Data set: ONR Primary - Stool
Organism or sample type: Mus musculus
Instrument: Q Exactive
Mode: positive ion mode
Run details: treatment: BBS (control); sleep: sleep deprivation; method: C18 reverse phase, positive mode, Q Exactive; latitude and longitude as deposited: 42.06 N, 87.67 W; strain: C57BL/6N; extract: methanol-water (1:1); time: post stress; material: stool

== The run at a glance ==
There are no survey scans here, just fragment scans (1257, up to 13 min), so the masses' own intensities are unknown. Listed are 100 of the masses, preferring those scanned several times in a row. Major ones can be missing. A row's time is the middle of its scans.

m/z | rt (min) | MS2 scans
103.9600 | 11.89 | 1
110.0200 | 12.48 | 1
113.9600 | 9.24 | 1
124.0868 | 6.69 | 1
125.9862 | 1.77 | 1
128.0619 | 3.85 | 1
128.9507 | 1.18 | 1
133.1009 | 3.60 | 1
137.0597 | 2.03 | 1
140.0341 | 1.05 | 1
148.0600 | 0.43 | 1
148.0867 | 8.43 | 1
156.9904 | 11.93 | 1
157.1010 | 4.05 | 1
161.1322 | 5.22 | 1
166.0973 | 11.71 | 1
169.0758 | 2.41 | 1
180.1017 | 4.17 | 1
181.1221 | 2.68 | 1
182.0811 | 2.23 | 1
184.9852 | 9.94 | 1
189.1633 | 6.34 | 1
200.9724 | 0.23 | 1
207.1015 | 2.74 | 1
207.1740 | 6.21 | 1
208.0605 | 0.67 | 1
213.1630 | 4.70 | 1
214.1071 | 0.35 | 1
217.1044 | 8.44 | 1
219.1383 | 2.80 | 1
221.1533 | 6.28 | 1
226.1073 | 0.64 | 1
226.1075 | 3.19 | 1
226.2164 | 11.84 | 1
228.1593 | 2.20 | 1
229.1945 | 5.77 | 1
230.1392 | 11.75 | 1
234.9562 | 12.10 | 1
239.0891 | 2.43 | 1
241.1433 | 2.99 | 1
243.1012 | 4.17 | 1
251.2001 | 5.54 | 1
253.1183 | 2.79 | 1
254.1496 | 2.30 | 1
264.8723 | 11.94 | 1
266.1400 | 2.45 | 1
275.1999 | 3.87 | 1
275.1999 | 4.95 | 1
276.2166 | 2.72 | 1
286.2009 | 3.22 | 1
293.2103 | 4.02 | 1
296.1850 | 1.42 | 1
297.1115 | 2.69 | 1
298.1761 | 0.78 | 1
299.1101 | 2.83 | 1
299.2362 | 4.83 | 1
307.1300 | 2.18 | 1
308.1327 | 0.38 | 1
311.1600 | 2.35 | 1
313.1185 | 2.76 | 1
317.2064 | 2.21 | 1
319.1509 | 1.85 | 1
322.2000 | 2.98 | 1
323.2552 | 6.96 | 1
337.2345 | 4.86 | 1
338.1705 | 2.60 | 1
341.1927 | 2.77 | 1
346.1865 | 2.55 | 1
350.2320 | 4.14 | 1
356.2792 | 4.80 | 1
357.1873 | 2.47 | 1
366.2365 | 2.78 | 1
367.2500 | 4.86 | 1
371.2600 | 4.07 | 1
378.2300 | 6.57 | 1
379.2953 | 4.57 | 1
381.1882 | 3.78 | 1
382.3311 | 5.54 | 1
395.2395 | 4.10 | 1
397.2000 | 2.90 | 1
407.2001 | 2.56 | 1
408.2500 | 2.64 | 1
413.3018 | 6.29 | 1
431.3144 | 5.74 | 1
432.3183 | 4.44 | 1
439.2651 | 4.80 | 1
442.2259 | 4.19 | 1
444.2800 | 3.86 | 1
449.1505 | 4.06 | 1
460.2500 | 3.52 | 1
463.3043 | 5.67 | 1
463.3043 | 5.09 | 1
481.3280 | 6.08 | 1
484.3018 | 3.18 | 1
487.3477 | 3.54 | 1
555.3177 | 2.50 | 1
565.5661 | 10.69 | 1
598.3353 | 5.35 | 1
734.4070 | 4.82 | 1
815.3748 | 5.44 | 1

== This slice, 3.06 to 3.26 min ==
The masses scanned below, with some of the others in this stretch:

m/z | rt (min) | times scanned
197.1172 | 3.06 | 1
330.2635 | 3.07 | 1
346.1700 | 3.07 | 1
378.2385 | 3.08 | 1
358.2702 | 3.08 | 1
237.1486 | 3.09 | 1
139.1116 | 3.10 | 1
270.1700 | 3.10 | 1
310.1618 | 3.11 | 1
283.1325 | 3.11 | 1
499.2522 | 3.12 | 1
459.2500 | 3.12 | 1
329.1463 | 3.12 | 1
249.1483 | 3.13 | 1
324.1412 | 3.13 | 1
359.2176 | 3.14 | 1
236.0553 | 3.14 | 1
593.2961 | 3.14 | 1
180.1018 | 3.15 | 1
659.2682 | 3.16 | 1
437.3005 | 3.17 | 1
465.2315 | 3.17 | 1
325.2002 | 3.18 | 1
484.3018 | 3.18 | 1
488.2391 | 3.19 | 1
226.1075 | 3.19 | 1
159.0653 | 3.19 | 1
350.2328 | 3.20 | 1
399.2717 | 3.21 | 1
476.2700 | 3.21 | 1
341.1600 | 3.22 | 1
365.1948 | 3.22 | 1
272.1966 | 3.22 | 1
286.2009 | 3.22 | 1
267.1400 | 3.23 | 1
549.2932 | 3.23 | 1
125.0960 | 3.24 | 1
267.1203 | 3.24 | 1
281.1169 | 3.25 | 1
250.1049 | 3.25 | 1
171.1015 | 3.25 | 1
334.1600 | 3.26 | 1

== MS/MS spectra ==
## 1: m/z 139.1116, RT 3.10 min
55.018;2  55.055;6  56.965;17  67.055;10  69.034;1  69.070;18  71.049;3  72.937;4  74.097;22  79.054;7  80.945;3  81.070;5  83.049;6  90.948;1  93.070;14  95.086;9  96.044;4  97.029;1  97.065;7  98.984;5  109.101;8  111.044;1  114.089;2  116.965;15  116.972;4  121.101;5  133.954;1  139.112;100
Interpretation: The ion is C9H15O+. Estimated probability 1.00.
Peaks: 55.018 C3H3O+ (C6H12 lost); 55.055 C4H7+ (C5H8O lost); 67.055 C5H7+ (C4H8O lost); 69.034 C4H5O+ (C5H10 lost); 69.070 C5H9+ (C4H6O lost); 71.049 C4H7O+ (C5H8 lost); 79.054 C6H7+ (C3H8O lost); 81.070 C6H9+ (C3H6O lost); 83.049 C5H7O+ (C4H8 lost); 93.070 C7H9+ (C2H6O lost); 95.086 C7H11+ (C2H4O lost); 97.065 C6H9O+ (C3H6 lost); 109.101 C8H13+ (CH2O lost); 121.101 C9H13+ (H2O lost); 139.112 C9H15O+ precursor
Possible structures (probability): Trans,cis-2,6-Nonadienal, CCC=CCCC=CC=O as [M+H]+ 0.06; 4-Hydroxynonenal, CCCCCC(O)C=CC=O as [M+H-H2O]+ 0.05; 2-prop-2-enylcyclohexan-1-one, C=CCC1CCCCC1=O as [M+H]+ 0.03; something else 0.86

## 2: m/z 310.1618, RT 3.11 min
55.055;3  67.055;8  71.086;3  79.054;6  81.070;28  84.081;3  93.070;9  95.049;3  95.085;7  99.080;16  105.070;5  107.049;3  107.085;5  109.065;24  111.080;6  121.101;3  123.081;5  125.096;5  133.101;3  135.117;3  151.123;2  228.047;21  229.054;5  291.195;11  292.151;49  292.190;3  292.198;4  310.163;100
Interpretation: Ion C14H25NNaO5+, likely [M+Na]+ of C14H25NO5; structure open. This ion alone may not settle the call. Estimated probability 0.89.
Peaks: 55.055 C4H7+; 67.055 C5H7+; 71.086 C5H11+; 79.054 C6H7+; 81.070 C6H9+; 84.081 C5H10N+; 93.070 C7H9+; 95.049 C6H7O+; 95.085 C7H11+; 99.080 C6H11O+; 105.070 C8H9+; 107.049 C7H7O+; 107.085 C8H11+; 109.065 C7H9O+; 111.080 C7H11O+; 121.101 C9H13+; 123.081 C8H11O+; 125.096 C8H13O+; 133.101 C10H13+; 135.117 C10H15+; 292.151 C14H23NNaO4+ (H2O lost); 310.163 C14H25NNaO5+ precursor

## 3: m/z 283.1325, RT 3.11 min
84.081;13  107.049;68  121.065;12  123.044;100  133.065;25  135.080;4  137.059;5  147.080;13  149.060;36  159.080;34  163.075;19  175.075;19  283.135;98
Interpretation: Small ions: 123.044 C7H7O2+, 121.065 C8H9O+, 107.049 C7H7O+, 84.081 C5H10N+. No confident formula. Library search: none.

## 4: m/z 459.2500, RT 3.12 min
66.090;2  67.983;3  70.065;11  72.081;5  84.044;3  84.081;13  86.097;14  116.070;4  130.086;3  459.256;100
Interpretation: Small ions: 130.086 C6H12NO2+, 116.070 C5H10NO2+, 86.097 C5H12N+, 84.081 C5H10N+, 84.044 C4H6NO+, 72.081 C4H10N+, 70.065 C4H8N+. Formula candidates: C25H35N2O6+ 0.10. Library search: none.

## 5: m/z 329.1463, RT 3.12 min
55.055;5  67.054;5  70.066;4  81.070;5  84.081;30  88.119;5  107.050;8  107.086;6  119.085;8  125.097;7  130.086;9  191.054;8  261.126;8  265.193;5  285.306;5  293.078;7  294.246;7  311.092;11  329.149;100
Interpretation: Small ions: 130.086 C6H12NO2+, 125.097 C8H13O+, 119.085 C9H11+, 107.086 C8H11+, 84.081 C5H10N+, 81.070 C6H9+, 70.066 C4H8N+, 67.054 C5H7+, 55.055 C4H7+. No confident formula. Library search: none.

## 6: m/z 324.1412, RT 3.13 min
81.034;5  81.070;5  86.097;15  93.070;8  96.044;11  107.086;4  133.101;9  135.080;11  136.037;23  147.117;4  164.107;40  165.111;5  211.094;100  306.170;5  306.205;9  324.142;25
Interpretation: Ion formula probably C14H23NNaO6+. Estimated probability 0.59.
Peaks: 81.034 C5H5O+; 81.070 C6H9+; 86.097 C5H12N+; 93.070 C7H9+; 96.044 C5H6NO+; 107.086 C8H11+; 133.101 C10H13+; 135.080 C9H11O+; 136.037 C5H7NNaO2+; 147.117 C11H15+; 164.107 C10H14NO+; 211.094 C9H16NaO4+; 324.142 C14H23NNaO6+ precursor

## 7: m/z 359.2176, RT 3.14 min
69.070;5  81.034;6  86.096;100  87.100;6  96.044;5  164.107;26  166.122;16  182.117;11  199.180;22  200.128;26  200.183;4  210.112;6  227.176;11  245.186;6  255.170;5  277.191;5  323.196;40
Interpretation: Ion formula probably C17H31N2O6+. This ion alone may not settle the call. Estimated probability 0.83.
Peaks: 69.070 C5H9+; 81.034 C5H5O+; 86.096 C5H12N+; 96.044 C5H6NO+; 164.107 C10H14NO+; 166.122 C10H16NO+; 182.117 C10H16NO2+; 199.180 C11H23N2O+; 200.128 C10H18NO3+; 210.112 C11H16NO3+; 227.176 C12H23N2O2+; 245.186 C12H25N2O3+; 255.170 C13H23N2O3+; 277.191 C16H25N2O2+; 323.196 C17H27N2O4+ (2 H2O lost)

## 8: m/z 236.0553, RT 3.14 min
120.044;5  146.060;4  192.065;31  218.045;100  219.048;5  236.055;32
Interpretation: Ion C11H10NO5+, likely [M+H]+ of C11H9NO5; structure open. Estimated probability 0.85.
Peaks: 120.044 C7H6NO+; 146.060 C9H8NO+ (C2H2O4 lost); 192.065 C10H10NO3+ (CO2 lost); 218.045 C11H8NO4+ (H2O lost); 236.055 C11H10NO5+ precursor

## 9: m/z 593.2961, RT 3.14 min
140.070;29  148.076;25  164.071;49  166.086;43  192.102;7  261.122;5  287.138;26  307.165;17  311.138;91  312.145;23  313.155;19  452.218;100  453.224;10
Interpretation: Ion C32H41N4O7+, likely [M+H]+ of C32H40N4O7; structure open. Estimated probability 0.88.
Peaks: 140.070 C7H10NO2+; 148.076 C9H10NO+; 164.071 C9H10NO2+; 166.086 C9H12NO2+; 192.102 C11H14NO2+; 261.122 C14H17N2O3+; 287.138 C16H19N2O3+; 307.165 C16H23N2O4+; 311.138 C18H19N2O3+; 312.145 C15H22NO6+; 313.155 C18H21N2O3+; 452.218 C25H30N3O5+

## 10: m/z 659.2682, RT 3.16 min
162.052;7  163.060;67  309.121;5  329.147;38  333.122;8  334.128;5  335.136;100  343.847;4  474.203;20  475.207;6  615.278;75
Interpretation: Ion formula probably C33H40N4NaO9+. Estimated probability 0.74. Likely class: Tetrapyrroles and derivatives.
Peaks: 162.052 C7H9NNaO2+; 163.060 C6H11O5+; 309.121 C16H18N2NaO3+; 334.128 C17H20NO6+; 335.136 C18H20N2NaO3+; 615.278 C32H40N4NaO7+ (CO2 lost)

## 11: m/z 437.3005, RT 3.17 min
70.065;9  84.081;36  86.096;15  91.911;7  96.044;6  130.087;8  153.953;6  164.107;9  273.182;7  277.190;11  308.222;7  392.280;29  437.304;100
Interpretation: Losses from the precursor: CH3NO to 392.280. Formula candidates: C24H41N2O5+ 0.85. Top candidate: [M+H]+ of C24H40N2O5. Under C24H41N2O5+: fragment formulas: 392.280 C23H38NO4+, 308.222 C18H30NO3+, 277.190 C16H25N2O2+, 273.182 C13H25N2O4+, 164.107 C10H14NO+, 130.087 C6H12NO2+, 96.044 C5H6NO+, 86.096 C5H12N+, 84.081 C5H10N+, 70.065 C4H8N+. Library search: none.

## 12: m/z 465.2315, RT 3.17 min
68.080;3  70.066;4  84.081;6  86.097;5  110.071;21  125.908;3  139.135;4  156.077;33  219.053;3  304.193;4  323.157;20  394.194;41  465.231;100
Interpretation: Small ions: 110.071 C5H8N3+, 86.097 C5H12N+, 84.081 C5H10N+, 70.066 C4H8N+. Formula candidates: C26H33N4O2S+ 0.31. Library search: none.

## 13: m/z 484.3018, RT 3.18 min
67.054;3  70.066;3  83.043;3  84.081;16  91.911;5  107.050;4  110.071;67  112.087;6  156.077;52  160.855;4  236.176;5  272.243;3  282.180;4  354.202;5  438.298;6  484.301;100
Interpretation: Ion formula probably C24H42N3O7+. Estimated probability 0.62.
Peaks: 67.054 C5H7+; 70.066 C4H8N+; 84.081 C5H10N+; 107.050 C7H7O+; 110.071 C5H8N3+; 112.087 C5H10N3+; 156.077 C6H10N3O2+; 236.176 C13H22N3O+; 282.180 C14H24N3O3+; 354.202 C17H28N3O5+; 484.301 C24H42N3O7+ precursor

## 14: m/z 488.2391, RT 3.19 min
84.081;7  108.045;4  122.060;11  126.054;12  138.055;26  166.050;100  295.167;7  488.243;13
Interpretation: Small ions: 138.055 C7H8NO2+, 122.060 C7H8NO+, 84.081 C5H10N+. No confident formula. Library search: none.

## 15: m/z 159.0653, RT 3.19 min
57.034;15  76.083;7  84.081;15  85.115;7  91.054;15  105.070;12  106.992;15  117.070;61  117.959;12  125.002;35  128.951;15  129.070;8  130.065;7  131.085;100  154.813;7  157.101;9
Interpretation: Small ions: 105.070 C8H9+, 91.054 C7H7+, 57.034 C3H5O+. No confident formula. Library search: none.

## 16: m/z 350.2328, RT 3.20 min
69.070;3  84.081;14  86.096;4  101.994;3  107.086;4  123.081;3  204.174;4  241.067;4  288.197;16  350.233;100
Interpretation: Ion formula probably C20H32NO4+. A better scan would help confirm this. Estimated probability 0.85.
Peaks: 69.070 C5H9+; 84.081 C5H10N+; 86.096 C5H12N+; 107.086 C8H11+; 123.081 C8H11O+; 204.174 C14H22N+; 288.197 C18H26NO2+ (C2H6O2 lost); 350.233 C20H32NO4+ precursor
Possible structures for C20H31NO4 [M+H]+ (probability): CCCOCc1cc(C(=O)CC)ccc1OCC(O)CN1CCCC1 0.14; CC(=O)OC1C2CC(C)CC34C2CCCN3CCCC4C1OC(C)=O 0.03; something else 0.83

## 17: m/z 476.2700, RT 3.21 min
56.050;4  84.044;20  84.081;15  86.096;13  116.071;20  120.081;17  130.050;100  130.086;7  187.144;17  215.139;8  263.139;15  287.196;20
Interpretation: Small ions: 130.086 C6H12NO2+, 130.050 C5H8NO3+, 120.081 C8H10N+, 116.071 C5H10NO2+, 86.096 C5H12N+, 84.081 C5H10N+, 84.044 C4H6NO+. No confident formula. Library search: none.

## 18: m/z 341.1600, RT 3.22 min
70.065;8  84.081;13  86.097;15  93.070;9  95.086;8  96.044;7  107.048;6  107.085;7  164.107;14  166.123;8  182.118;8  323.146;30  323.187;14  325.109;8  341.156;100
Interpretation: Small ions: 164.107 C10H14NO+, 107.085 C8H11+, 95.086 C7H11+, 93.070 C7H9+, 86.097 C5H12N+, 84.081 C5H10N+, 70.065 C4H8N+. No confident formula. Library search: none.

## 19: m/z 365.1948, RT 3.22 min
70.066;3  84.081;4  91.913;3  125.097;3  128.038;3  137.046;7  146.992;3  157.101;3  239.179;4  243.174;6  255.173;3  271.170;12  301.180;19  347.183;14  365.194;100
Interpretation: Losses from the precursor: CH2O2 + H2O to 301.180. Small ions: 157.101 C12H13+, 84.081 C5H10N+. No confident formula. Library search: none.

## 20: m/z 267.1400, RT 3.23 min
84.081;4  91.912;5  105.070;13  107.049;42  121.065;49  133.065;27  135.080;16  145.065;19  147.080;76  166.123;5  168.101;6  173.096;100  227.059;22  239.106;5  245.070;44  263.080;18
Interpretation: Small ions: 121.065 C8H9O+, 107.049 C7H7O+, 105.070 C8H9+. Formula candidates: C15H23O2S+ 0.14. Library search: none.

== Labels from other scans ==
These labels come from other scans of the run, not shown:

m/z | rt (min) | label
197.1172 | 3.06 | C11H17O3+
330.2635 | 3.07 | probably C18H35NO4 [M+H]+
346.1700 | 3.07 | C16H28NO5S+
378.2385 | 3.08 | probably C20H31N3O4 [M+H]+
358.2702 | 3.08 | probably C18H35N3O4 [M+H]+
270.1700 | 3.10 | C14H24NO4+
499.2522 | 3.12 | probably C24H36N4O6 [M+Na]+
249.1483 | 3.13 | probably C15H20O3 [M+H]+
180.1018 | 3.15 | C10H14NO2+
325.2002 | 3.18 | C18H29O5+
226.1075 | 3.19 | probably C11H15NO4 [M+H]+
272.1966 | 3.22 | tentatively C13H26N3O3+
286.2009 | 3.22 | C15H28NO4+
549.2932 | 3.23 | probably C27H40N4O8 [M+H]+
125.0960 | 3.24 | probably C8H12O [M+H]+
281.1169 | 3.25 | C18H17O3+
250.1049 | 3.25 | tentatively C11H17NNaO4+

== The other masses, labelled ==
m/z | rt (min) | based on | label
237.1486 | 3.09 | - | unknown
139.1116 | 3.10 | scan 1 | C9H15O+
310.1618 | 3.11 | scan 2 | probably C14H25NO5 [M+Na]+
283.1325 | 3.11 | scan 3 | unknown
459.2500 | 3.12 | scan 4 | unknown
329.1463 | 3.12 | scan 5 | unknown
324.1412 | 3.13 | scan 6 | tentatively C14H23NNaO6+
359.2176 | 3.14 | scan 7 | tentatively C17H31N2O6+
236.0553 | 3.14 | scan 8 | probably C11H9NO5 [M+H]+
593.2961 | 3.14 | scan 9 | probably C32H40N4O7 [M+H]+
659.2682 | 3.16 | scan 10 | tentatively C33H40N4NaO9+
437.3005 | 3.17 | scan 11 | unknown
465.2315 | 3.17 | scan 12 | unknown
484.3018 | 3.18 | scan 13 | tentatively C24H42N3O7+
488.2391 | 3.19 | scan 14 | unknown
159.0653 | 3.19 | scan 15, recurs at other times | unknown (perhaps background, or a peak's tail)
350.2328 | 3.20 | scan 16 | tentatively C20H32NO4+
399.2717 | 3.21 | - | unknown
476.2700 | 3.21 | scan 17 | unknown
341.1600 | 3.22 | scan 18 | unknown
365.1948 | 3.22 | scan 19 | unknown
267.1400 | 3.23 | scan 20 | unknown
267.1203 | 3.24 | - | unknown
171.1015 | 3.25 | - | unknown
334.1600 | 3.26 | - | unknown